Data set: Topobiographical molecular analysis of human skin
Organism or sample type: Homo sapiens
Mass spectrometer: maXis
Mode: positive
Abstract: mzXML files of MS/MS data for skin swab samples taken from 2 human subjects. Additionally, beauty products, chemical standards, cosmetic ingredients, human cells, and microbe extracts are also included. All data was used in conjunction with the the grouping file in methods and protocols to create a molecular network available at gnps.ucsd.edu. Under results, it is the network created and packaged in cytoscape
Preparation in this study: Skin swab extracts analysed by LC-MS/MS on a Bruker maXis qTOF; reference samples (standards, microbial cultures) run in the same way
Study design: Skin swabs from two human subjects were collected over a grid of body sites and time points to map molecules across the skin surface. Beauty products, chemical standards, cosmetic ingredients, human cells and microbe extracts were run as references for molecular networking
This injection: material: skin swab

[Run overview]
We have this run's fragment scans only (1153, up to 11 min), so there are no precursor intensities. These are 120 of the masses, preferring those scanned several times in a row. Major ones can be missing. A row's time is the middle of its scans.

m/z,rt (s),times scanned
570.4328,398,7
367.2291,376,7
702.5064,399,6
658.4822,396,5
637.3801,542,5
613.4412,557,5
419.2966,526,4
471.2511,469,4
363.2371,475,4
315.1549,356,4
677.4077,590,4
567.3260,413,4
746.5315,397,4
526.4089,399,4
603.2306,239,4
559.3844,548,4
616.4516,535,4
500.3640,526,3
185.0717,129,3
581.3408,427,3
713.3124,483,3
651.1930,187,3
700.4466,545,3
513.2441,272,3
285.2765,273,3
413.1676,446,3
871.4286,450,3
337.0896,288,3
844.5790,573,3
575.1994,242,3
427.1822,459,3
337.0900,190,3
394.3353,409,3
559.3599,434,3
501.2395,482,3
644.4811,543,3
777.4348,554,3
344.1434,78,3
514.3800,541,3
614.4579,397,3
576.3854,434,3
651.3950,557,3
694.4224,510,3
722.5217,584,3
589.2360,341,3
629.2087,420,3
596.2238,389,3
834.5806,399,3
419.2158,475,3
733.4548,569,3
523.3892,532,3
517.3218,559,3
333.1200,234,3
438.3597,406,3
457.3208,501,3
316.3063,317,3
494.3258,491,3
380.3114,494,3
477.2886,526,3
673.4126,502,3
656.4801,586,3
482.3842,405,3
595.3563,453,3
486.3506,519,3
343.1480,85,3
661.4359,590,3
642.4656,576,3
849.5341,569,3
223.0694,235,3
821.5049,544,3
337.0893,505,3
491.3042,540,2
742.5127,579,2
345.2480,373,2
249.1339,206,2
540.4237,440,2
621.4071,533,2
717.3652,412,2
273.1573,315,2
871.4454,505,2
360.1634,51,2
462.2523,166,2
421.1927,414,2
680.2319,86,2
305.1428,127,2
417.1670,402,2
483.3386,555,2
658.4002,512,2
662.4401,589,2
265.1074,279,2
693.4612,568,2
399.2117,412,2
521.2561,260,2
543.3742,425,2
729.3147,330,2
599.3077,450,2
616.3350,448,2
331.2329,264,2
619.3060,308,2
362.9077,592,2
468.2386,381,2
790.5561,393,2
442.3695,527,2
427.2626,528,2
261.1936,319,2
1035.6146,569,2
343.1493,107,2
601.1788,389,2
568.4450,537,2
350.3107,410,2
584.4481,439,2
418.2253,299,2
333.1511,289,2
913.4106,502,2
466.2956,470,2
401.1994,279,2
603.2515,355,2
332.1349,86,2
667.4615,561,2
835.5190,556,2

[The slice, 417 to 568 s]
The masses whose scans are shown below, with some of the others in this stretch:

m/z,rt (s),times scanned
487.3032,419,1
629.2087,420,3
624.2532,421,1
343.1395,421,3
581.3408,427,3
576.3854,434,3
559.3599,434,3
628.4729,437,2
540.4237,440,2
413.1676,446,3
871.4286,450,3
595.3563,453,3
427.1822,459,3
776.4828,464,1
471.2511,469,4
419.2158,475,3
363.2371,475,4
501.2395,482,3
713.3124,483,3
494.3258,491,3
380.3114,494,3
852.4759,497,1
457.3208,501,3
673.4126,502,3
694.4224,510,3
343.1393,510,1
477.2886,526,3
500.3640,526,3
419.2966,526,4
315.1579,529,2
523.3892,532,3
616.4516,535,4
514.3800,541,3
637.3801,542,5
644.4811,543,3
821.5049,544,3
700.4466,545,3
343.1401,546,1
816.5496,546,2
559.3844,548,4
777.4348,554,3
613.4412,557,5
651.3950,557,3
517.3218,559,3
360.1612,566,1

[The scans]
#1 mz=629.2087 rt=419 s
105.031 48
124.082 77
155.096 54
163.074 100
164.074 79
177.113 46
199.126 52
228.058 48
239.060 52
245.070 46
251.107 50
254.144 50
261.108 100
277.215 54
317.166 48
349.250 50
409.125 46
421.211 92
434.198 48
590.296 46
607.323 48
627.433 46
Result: Tentative composition C26H38NaO16+. This ion alone may not settle the call.

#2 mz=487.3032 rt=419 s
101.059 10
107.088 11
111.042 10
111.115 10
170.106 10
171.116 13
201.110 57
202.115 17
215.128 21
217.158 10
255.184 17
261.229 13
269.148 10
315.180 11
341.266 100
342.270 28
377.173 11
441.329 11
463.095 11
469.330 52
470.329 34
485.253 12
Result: Tentative composition C24H48KO7+. This ion alone may not settle the call.

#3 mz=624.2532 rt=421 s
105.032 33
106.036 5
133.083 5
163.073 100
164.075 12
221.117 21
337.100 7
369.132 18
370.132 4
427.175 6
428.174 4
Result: Tentative composition C26H42NO16+. This scan alone may not settle the call.
Annotated peaks: m/z 105.032 C7H5O+ | m/z 163.073 C10H11O2+ | m/z 221.117 C13H17O3+ | m/z 370.132 C13H24NO11+ | m/z 428.174 C16H30NO12+

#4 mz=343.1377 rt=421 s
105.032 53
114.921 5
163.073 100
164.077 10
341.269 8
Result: Tentative composition C16H23O8+.
Possible structures for C16H22O8 [M+H]+ (probability): O=C(OCCCOC1OC(CO)C(O)C(O)C1O)c1ccccc1 (in silico): 10% | other: 90%
Annotated peaks: m/z 105.032 C7H5O+ | m/z 163.073 C10H11O2+

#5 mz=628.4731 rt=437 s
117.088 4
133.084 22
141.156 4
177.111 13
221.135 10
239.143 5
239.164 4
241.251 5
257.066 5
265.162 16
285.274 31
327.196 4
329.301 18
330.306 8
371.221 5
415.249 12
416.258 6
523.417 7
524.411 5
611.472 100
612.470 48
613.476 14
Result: Tentative composition C34H66N3O5S+.
Possible structures for C34H65N3O5S [M+H]+ (probability): Squalamine, CC(C)C(CCC(C)C1CCC2C3C(O)CC4CC(NCCCNCCCCN)CCC4(C)C3CCC12C)OS(=O)(=O)O: 36% | other: 64%
Annotated peaks: m/z 239.164 C14H23O3+ | m/z 241.251 C16H33O+ | m/z 265.162 C16H25OS+ | m/z 329.301 C20H41O3+ | m/z 371.221 C20H35O4S+ | m/z 415.249 C22H39O5S+ | m/z 416.258 C20H38N3O4S+

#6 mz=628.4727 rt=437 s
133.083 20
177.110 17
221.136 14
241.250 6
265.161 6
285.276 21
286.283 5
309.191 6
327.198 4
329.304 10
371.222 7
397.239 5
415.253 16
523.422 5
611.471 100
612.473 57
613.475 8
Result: Tentative composition C34H66N3O5S+.
Possible structures for C34H65N3O5S [M+H]+ (probability): Squalamine, CC(C)C(CCC(C)C1CCC2C3C(O)CC4CC(NCCCNCCCCN)CCC4(C)C3CCC12C)OS(=O)(=O)O: 36% | other: 64%
Annotated peaks: m/z 241.250 C16H33O+ | m/z 265.161 C16H25OS+ | m/z 285.276 C18H37O2+ | m/z 286.283 C16H36N3O+ | m/z 327.198 C18H31O3S+ | m/z 329.304 C20H41O3+ | m/z 371.222 C20H35O4S+ | m/z 397.239 C22H37O4S+ | m/z 415.253 C22H39O5S+

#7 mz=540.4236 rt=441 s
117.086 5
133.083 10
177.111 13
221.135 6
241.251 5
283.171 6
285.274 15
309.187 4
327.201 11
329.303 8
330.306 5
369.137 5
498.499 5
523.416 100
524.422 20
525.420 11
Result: Tentative composition C31H58NO6+. The call may need more than this one scan.
Annotated peaks: m/z 221.135 C10H21O5+ | m/z 241.251 C16H33O+ | m/z 283.171 C19H23O2+ | m/z 285.274 C18H37O2+ | m/z 329.303 C20H41O3+

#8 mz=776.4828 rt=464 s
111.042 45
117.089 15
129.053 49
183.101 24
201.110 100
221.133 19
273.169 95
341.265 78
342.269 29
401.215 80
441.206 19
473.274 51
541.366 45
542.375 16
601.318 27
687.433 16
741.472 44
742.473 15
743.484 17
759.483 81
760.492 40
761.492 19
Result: C39H70NO14+; most likely C39H66O14 as [M+NH4]+. No structure assigned.
Annotated peaks: m/z 111.042 C6H7O2+ | m/z 117.089 C6H13O2+ | m/z 129.053 C6H9O3+ | m/z 183.101 C10H15O3+ | m/z 201.110 C10H17O4+ | m/z 221.133 C17H17+ | m/z 273.169 C14H25O5+ | m/z 341.265 C20H37O4+ | m/z 401.215 C20H33O8+ | m/z 441.206 C22H33O9+ | m/z 473.274 C24H41O9+ | m/z 541.366 C30H53O8+ | m/z 601.318 C30H49O12+ | m/z 687.433 C36H63O12+

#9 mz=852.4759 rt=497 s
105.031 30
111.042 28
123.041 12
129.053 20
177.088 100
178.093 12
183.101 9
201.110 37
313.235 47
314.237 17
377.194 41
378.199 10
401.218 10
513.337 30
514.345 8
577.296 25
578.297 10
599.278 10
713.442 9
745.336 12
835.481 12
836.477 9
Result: Tentative composition C44H70NO15+.
Annotated peaks: m/z 105.031 C7H5O+ | m/z 111.042 C6H7O2+ | m/z 129.053 C6H9O3+ | m/z 177.088 C11H13O2+ | m/z 183.101 C10H15O3+ | m/z 201.110 C10H17O4+ | m/z 313.235 C18H33O4+ | m/z 377.194 C21H29O6+ | m/z 513.337 C28H49O8+ | m/z 514.345 C31H48NO5+ | m/z 713.442 C38H65O12+

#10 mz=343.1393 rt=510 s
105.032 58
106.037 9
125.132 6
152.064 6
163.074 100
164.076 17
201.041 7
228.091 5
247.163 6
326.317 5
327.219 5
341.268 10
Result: Tentative composition C16H23O8+.
Possible structures for C16H22O8 [M+H]+ (probability): O=C(OCCCOC1OC(CO)C(O)C(O)C1O)c1ccccc1 (in silico): 10% | other: 90%
Annotated peaks: m/z 105.032 C7H5O+ | m/z 125.132 C9H17+ | m/z 163.074 C10H11O2+

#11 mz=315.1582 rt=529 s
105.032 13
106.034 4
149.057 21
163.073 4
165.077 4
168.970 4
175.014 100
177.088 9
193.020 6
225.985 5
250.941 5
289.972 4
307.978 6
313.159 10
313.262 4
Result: Tentative composition C19H23O4+. This ion alone may not settle the call. Much of the strong signal is not assigned to this ion.

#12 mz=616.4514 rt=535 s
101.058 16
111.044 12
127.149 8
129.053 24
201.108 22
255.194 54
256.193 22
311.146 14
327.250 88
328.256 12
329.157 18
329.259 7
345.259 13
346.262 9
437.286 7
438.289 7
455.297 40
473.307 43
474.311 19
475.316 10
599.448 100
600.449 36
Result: Tentative composition C35H63NNaO6+. This ion alone may not settle the call.
Annotated peaks: m/z 101.058 C5H9O2+ | m/z 111.044 C6H7O2+ | m/z 127.149 C9H19+ | m/z 201.108 C8H18NaO4+ | m/z 345.259 C19H37O5+

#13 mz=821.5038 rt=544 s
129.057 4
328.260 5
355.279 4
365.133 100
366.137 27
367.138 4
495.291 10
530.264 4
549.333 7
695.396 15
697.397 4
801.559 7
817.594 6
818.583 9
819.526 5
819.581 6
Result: C43H74NaO13+; most likely C43H74O13 as [M+Na]+. No structure assigned. This ion alone may not settle the call.

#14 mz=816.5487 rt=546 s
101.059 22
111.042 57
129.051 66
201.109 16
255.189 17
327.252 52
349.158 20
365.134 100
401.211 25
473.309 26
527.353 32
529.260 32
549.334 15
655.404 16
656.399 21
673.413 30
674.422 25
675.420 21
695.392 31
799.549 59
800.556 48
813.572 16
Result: Comes out with scan 13, and the two masses fit one molecule, C43H74O13, as [M+Na]+ there and [M+NH4]+ here. So this ion is probably C43H78NO13+.
Annotated peaks: m/z 101.059 C5H9O2+ | m/z 111.042 C6H7O2+ | m/z 201.109 C10H17O4+ | m/z 327.252 C19H35O4+ | m/z 349.158 C26H21O+ | m/z 473.309 C25H45O8+ | m/z 527.353 C29H51O8+ | m/z 529.260 C26H41O11+ | m/z 655.404 C35H59O11+ | m/z 656.399 C34H58NO11+ | m/z 673.413 C35H61O12+ | m/z 675.420 C35H63O12+

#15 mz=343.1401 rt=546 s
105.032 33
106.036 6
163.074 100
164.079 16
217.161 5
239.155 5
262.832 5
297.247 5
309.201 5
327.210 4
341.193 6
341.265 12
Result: C16H23O8+; most likely C16H22O8 as [M+H]+. No structure assigned. This scan alone may not settle the call.
Annotated peaks: m/z 105.032 C7H5O+ | m/z 163.074 C10H11O2+

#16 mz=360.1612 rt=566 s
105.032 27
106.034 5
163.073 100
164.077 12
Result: Tentative composition C16H26NO8+. This scan alone may not settle the call.
Annotated peaks: m/z 105.032 C7H5O+ | m/z 163.073 C10H11O2+

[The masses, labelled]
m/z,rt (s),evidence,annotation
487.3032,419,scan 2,tentatively C24H48KO7+
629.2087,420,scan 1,tentatively C26H38NaO16+
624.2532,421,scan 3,tentatively C26H42NO16+
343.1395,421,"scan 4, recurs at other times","tentatively C16H23O8+ (perhaps background, or a peak's tail)"
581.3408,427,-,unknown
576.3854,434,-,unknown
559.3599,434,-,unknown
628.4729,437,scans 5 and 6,tentatively C34H66N3O5S+
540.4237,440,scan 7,"tentatively C31H58NO6+, in a PEG-type series, so probably a contaminant"
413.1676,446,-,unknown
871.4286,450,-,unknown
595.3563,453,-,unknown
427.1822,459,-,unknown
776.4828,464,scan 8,probably C39H66O14 [M+NH4]+
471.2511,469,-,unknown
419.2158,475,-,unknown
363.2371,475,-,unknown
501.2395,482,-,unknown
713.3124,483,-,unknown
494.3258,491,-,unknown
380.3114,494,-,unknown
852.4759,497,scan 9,tentatively C44H70NO15+
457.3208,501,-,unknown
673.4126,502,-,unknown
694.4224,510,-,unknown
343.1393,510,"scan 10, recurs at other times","tentatively C16H23O8+ (perhaps background, or a peak's tail)"
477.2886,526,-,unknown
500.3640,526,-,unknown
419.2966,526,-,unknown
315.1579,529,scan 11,tentatively C19H23O4+ (the spectrum may be mixed)
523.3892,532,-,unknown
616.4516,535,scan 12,tentatively C35H63NNaO6+
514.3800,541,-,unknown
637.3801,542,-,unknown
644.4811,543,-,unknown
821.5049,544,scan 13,probably C43H74O13 [M+Na]+
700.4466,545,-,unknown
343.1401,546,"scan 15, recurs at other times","probably C16H22O8 [M+H]+ (perhaps background, or a peak's tail)"
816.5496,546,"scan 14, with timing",probably [M+NH4]+ of the molecule that gives 821.5049 (C43H74O13)
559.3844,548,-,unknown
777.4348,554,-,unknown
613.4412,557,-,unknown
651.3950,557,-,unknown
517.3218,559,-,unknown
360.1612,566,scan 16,tentatively C16H26NO8+

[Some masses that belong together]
- At 544 s, 2 masses probably come from one molecule, C43H74O13: 821.5049 [M+Na]+ and 816.5496 [M+NH4]+.